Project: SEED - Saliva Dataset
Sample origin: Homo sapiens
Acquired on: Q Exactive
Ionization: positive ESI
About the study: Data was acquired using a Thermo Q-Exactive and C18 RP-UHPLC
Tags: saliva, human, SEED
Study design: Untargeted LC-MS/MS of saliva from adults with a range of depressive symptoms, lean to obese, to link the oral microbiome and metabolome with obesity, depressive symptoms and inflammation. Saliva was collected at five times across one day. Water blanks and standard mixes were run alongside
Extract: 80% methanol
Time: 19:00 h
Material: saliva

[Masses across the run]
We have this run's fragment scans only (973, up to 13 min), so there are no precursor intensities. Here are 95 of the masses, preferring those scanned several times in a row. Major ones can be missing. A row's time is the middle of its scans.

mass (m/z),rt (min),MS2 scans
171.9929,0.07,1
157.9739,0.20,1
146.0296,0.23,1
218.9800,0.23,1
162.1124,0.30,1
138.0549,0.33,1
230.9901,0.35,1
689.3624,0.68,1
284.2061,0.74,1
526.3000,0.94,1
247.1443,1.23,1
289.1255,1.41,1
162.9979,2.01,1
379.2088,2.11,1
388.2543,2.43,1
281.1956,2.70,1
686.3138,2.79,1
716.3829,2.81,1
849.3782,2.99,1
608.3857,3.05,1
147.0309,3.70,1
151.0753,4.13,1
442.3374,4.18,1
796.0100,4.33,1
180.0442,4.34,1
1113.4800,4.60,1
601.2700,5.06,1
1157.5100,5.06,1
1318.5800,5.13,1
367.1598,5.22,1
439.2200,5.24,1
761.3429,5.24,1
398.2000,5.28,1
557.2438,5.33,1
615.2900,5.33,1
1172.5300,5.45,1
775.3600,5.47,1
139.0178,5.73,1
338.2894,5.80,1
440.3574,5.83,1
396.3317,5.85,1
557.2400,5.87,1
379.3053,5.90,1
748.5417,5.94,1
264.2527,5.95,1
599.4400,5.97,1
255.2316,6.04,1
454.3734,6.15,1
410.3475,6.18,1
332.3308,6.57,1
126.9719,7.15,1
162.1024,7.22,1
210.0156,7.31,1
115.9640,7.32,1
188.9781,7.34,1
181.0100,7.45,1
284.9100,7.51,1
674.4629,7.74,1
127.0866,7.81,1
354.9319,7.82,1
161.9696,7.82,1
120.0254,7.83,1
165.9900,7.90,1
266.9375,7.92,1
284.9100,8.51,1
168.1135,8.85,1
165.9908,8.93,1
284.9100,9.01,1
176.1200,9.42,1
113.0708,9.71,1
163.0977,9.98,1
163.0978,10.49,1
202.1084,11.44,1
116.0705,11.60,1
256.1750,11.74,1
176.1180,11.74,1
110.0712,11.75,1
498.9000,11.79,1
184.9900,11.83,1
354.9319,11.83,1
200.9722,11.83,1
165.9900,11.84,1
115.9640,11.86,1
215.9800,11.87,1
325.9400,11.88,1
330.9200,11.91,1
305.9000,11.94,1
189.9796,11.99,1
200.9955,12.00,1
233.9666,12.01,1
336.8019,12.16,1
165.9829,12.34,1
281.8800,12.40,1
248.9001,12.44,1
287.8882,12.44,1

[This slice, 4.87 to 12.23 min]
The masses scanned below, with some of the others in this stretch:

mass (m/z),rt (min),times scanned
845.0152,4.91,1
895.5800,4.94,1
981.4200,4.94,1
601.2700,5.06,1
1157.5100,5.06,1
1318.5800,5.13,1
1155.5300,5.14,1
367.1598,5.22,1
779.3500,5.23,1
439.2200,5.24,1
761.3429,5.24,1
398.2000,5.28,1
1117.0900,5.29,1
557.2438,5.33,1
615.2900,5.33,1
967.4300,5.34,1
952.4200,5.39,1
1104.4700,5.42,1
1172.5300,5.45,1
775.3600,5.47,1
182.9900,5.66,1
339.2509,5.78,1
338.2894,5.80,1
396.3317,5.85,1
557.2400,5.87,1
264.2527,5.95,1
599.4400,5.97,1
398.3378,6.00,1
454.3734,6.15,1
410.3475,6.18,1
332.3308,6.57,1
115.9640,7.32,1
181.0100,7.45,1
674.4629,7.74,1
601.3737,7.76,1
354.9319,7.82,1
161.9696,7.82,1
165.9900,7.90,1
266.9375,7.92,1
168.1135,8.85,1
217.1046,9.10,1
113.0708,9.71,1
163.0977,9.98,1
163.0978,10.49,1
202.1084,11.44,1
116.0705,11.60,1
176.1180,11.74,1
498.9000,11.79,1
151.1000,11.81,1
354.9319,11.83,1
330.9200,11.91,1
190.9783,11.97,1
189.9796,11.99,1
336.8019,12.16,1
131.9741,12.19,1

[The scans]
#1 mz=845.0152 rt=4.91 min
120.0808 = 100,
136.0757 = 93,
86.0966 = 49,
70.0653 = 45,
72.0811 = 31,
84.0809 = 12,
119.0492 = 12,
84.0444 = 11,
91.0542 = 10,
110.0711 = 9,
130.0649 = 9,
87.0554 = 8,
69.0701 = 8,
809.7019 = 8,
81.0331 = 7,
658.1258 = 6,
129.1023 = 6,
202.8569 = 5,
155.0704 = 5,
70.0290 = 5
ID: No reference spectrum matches. No formula scored well. By mass alone: 155.0704 C8H11O3+, 136.0757 C8H10NO+, 130.0649 C9H8N+, 129.1023 C6H13N2O+, 120.0808 C8H10N+, 110.0711 C5H8N3+, 91.0542 C7H7+, 87.0554 C3H7N2O+, 86.0966 C5H12N+, 84.0809 C5H10N+, 84.0444 C4H6NO+, 72.0811 C4H10N+, 70.0653 C4H8N+, 69.0701 C5H9+. Often a marker: 136.0757 (tyrosine immonium), 120.0808 (phenylalanine immonium), 86.0966 (leucine or isoleucine immonium); isomers are possible.

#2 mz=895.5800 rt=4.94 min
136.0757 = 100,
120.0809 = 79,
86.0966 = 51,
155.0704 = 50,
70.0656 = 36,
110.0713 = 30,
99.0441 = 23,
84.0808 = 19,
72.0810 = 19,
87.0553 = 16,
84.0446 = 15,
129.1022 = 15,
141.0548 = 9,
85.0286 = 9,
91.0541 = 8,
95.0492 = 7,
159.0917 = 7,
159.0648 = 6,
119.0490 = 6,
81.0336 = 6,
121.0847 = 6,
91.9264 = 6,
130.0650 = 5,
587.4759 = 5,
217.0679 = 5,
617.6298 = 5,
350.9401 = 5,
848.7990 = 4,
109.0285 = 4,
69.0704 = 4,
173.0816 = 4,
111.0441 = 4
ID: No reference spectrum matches. No formula scored well. By mass alone: 159.0917 C10H11N2+, 155.0704 C8H11O3+, 141.0548 C7H9O3+, 136.0757 C8H10NO+, 130.0650 C9H8N+, 129.1022 C6H13N2O+, 120.0809 C8H10N+, 110.0713 C5H8N3+, 99.0441 C5H7O2+, 95.0492 C6H7O+, 91.0541 C7H7+, 87.0553 C3H7N2O+, 86.0966 C5H12N+, 85.0286 C4H5O2+, 84.0808 C5H10N+, 84.0446 C4H6NO+, 81.0336 C5H5O+, 72.0810 C4H10N+, 70.0656 C4H8N+. Often a marker: 136.0757 (tyrosine immonium), 120.0809 (phenylalanine immonium), 110.0713 (histidine immonium); isomers are possible.

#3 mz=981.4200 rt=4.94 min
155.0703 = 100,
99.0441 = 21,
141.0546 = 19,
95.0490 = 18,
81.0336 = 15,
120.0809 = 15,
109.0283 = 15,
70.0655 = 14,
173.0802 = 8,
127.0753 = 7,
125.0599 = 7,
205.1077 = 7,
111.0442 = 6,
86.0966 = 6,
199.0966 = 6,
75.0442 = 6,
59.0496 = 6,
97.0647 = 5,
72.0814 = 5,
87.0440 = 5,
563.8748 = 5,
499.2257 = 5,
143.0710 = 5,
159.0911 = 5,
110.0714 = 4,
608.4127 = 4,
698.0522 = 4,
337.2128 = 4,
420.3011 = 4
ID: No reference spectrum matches. No formula scored well. By mass alone: 155.0703 C8H11O3+, 141.0546 C7H9O3+, 127.0753 C7H11O2+, 125.0599 C7H9O2+, 120.0809 C8H10N+, 111.0442 C6H7O2+, 109.0283 C6H5O2+, 99.0441 C5H7O2+, 97.0647 C6H9O+, 95.0490 C6H7O+, 87.0440 C4H7O2+, 86.0966 C5H12N+, 81.0336 C5H5O+, 75.0442 C3H7O2+, 72.0814 C4H10N+, 70.0655 C4H8N+, 59.0496 C3H7O+.

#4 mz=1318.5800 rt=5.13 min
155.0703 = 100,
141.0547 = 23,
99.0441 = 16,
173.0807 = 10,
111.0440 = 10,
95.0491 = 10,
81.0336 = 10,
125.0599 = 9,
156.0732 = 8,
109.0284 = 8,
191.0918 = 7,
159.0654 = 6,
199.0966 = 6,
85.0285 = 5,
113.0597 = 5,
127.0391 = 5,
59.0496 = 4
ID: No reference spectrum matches. No formula scored well. By mass alone: 159.0654 C7H11O4+, 155.0703 C8H11O3+, 141.0547 C7H9O3+, 125.0599 C7H9O2+, 113.0597 C6H9O2+, 111.0440 C6H7O2+, 109.0284 C6H5O2+, 99.0441 C5H7O2+, 95.0491 C6H7O+, 85.0285 C4H5O2+, 81.0336 C5H5O+.

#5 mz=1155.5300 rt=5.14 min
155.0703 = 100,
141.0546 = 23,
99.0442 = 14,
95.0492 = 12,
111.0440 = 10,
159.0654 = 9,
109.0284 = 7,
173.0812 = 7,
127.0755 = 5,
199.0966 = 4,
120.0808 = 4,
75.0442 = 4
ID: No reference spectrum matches. No formula scored well. By mass alone: 159.0654 C7H11O4+, 155.0703 C8H11O3+, 141.0546 C7H9O3+, 111.0440 C6H7O2+, 109.0284 C6H5O2+, 99.0442 C5H7O2+, 95.0492 C6H7O+.

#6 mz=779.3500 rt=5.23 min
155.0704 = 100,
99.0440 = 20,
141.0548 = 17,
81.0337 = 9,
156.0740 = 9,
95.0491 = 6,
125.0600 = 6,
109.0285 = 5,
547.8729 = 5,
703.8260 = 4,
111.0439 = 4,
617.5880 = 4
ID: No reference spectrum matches. No formula scored well. By mass alone: 155.0704 C8H11O3+, 141.0548 C7H9O3+, 125.0600 C7H9O2+, 99.0440 C5H7O2+, 95.0491 C6H7O+, 81.0337 C5H5O+.

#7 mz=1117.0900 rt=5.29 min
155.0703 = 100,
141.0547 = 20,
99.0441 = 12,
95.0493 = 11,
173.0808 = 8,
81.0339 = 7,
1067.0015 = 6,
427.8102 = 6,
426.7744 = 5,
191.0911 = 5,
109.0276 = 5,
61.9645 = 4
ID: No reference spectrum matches. No formula scored well. By mass alone: 155.0703 C8H11O3+, 141.0547 C7H9O3+, 99.0441 C5H7O2+, 95.0493 C6H7O+, 81.0339 C5H5O+.

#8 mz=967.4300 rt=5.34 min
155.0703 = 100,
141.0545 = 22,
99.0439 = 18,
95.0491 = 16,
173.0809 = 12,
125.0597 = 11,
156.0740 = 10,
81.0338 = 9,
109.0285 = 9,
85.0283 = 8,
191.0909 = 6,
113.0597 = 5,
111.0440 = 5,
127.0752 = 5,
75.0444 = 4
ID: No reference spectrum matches. No formula scored well. By mass alone: 155.0703 C8H11O3+, 141.0545 C7H9O3+, 125.0597 C7H9O2+, 113.0597 C6H9O2+, 109.0285 C6H5O2+, 99.0439 C5H7O2+, 95.0491 C6H7O+, 85.0283 C4H5O2+, 81.0338 C5H5O+.

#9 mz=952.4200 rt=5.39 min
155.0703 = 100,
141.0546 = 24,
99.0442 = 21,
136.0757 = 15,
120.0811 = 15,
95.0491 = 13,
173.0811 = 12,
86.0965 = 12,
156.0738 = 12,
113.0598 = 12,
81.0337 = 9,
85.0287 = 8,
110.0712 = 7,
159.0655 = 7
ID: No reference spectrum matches. No formula scored well. By mass alone: 155.0703 C8H11O3+, 141.0546 C7H9O3+, 136.0757 C8H10NO+, 120.0811 C8H10N+, 113.0598 C6H9O2+, 110.0712 C5H8N3+, 99.0442 C5H7O2+, 95.0491 C6H7O+, 86.0965 C5H12N+, 85.0287 C4H5O2+, 81.0337 C5H5O+. Often a marker: 136.0757 (tyrosine immonium); isomers are possible.

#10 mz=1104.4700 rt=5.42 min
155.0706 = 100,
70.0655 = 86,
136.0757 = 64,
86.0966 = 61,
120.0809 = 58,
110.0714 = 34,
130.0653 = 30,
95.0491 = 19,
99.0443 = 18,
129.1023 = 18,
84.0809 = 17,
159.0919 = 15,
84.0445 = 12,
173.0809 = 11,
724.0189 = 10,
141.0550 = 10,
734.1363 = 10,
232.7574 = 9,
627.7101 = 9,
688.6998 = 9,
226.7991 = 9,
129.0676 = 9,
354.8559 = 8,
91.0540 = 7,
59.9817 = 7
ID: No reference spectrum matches. No formula scored well. By mass alone: 159.0919 C10H11N2+, 155.0706 C8H11O3+, 141.0550 C7H9O3+, 136.0757 C8H10NO+, 130.0653 C9H8N+, 129.1023 C6H13N2O+, 120.0809 C8H10N+, 110.0714 C5H8N3+, 99.0443 C5H7O2+, 95.0491 C6H7O+, 91.0540 C7H7+, 86.0966 C5H12N+, 84.0809 C5H10N+, 84.0445 C4H6NO+, 70.0655 C4H8N+. Often a marker: 136.0757 (tyrosine immonium), 130.0653 (indole methylene), 120.0809 (phenylalanine immonium); isomers are possible.

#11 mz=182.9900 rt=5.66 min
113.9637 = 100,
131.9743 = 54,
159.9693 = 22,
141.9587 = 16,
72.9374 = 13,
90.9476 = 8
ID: Reads as inorganic or metal-containing ion.

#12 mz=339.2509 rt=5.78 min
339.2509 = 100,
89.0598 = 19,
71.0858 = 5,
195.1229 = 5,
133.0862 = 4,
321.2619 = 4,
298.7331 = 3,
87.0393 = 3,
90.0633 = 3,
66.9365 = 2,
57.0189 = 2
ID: Tentatively 2-(2-hydroxyethoxy)ethyl tetradecanoate, CCCCCCCCCCCCCC(=O)OCCOCCO or a related isomer (C18H36O4, [M+Na]+). A better scan would help confirm this.
Peaks: 71.0858 C5H11+; 339.2509 C18H36NaO4+ precursor

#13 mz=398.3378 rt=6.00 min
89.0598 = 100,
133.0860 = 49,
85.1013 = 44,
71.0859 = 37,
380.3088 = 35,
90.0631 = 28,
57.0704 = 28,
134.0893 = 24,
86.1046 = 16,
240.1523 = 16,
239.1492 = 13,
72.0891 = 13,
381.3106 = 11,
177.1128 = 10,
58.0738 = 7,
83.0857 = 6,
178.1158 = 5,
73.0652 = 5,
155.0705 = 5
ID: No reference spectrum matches. No formula scored well. By mass alone: 133.0860 C6H13O3+, 89.0598 C4H9O2+, 85.1013 C6H13+, 83.0857 C6H11+, 71.0859 C5H11+, 57.0704 C4H9+. Often a marker: 133.0860 (polyethylene glycol unit), 89.0598 (polyethylene glycol unit); isomers are possible.

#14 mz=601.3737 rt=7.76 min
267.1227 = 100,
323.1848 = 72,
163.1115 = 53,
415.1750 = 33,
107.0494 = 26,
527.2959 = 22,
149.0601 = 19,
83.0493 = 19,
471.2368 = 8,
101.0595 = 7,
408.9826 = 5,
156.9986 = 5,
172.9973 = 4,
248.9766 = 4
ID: Ion formula probably C35H53O8+.
Peaks: 83.0493 C5H7O+; 101.0595 C5H9O2+; 107.0494 C7H7O+; 149.0601 C9H9O2+; 163.1115 C11H15O+; 267.1227 C14H19O5+; 323.1848 C18H27O5+; 415.1750 C23H27O7+; 471.2368 C27H35O7+
Chance of each structure for C35H52O8 [M+H]+: CC(C)(C)c1cc(CCC(=O)OCC(CO)(CO)COC(=O)CCc2cc(C(C)(C)C)c(O)c(C(C)(C)C)c2)ccc1O (in silico), p=0.16; something else, p=0.84

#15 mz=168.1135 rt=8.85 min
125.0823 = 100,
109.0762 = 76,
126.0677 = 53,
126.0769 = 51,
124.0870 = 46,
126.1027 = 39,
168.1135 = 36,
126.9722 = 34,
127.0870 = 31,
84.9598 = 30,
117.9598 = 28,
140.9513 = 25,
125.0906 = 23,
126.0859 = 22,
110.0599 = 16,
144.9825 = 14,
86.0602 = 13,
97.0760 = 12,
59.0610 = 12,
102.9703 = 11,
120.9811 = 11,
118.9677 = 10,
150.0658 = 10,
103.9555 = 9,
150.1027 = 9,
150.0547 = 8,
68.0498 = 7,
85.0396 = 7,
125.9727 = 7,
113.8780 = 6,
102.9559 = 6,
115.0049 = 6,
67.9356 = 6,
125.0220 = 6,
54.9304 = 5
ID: Ion formula probably C8H14N3O+. Another ion of the same compound would help confirm this.

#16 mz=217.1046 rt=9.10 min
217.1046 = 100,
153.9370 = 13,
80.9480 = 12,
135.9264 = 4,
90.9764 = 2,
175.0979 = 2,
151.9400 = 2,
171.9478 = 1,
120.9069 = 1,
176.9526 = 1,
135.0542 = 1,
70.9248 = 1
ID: Reads as inorganic or metal-containing ion.

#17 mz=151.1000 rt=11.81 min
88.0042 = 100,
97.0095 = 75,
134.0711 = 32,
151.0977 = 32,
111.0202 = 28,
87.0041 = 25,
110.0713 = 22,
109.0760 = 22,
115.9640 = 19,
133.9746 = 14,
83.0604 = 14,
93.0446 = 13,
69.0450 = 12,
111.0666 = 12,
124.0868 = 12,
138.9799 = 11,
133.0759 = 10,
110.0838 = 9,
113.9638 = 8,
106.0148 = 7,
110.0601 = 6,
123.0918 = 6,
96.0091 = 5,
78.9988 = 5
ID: Ion C7H11N4+, likely [M+H]+ of C7H10N4; structure open.

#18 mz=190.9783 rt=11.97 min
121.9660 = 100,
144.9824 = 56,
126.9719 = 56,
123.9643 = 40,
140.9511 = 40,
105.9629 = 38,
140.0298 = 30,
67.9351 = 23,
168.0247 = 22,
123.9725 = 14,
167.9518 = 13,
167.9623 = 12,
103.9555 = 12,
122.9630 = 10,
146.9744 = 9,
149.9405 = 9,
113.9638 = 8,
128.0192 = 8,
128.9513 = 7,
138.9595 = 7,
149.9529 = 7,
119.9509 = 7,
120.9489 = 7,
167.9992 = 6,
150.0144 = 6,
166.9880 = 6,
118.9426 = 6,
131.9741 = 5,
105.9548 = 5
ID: Reads as inorganic or metal-containing ion.

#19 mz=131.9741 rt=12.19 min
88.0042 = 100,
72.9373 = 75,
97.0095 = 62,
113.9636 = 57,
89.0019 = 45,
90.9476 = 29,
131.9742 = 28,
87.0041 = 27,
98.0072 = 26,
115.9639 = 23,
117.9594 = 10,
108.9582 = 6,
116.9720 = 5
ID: Probably not a sample metabolite as such: iron adduct ion, FeC2H6NO2+.

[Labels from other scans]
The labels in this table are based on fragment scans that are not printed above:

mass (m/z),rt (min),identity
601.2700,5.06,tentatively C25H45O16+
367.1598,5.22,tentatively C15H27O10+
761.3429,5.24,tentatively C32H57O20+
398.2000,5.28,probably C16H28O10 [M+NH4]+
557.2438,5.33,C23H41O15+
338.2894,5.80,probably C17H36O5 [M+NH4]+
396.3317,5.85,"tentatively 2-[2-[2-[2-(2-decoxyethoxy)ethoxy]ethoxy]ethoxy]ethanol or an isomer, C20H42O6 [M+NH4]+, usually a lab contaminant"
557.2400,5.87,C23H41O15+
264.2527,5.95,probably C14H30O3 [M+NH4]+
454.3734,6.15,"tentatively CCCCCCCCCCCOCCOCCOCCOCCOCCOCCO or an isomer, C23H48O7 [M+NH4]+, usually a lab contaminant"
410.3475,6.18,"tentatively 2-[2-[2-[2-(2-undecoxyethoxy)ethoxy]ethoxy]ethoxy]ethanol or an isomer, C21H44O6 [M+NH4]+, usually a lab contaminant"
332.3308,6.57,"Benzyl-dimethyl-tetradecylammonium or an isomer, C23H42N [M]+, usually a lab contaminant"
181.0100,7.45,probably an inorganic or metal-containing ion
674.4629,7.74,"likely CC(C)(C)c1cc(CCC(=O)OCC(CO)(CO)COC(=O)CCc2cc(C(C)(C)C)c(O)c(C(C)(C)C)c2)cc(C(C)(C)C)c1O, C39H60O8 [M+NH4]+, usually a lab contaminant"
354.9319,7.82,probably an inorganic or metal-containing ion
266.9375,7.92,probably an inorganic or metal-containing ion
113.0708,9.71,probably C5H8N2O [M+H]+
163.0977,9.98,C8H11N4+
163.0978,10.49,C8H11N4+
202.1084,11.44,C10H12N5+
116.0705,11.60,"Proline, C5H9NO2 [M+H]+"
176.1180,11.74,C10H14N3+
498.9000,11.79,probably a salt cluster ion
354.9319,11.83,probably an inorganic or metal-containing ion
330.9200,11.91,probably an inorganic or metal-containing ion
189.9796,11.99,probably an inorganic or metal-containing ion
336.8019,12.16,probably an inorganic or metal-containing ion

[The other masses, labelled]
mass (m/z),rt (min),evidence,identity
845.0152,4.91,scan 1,unassigned
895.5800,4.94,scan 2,unassigned
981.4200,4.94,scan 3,unassigned
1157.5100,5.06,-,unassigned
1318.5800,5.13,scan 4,unassigned
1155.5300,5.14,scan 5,unassigned
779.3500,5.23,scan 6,unassigned
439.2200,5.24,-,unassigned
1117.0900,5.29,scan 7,unassigned
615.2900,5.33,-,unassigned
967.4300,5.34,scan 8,unassigned
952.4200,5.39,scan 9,unassigned
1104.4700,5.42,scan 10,unassigned
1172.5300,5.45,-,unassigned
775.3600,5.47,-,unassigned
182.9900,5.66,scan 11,probably an inorganic or metal-containing ion
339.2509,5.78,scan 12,"tentatively 2-(2-hydroxyethoxy)ethyl tetradecanoate or an isomer, C18H36O4 [M+Na]+, usually a lab contaminant"
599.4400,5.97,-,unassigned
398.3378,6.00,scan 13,unassigned
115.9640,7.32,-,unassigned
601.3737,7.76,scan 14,tentatively C35H53O8+
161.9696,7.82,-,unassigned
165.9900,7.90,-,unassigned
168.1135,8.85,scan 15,tentatively C8H14N3O+
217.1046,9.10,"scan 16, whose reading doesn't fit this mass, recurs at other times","unassigned (perhaps background, or a peak's tail)"
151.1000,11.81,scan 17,probably C7H10N4 [M+H]+
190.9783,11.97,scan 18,probably an inorganic or metal-containing ion
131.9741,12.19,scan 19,probably an iron adduct ion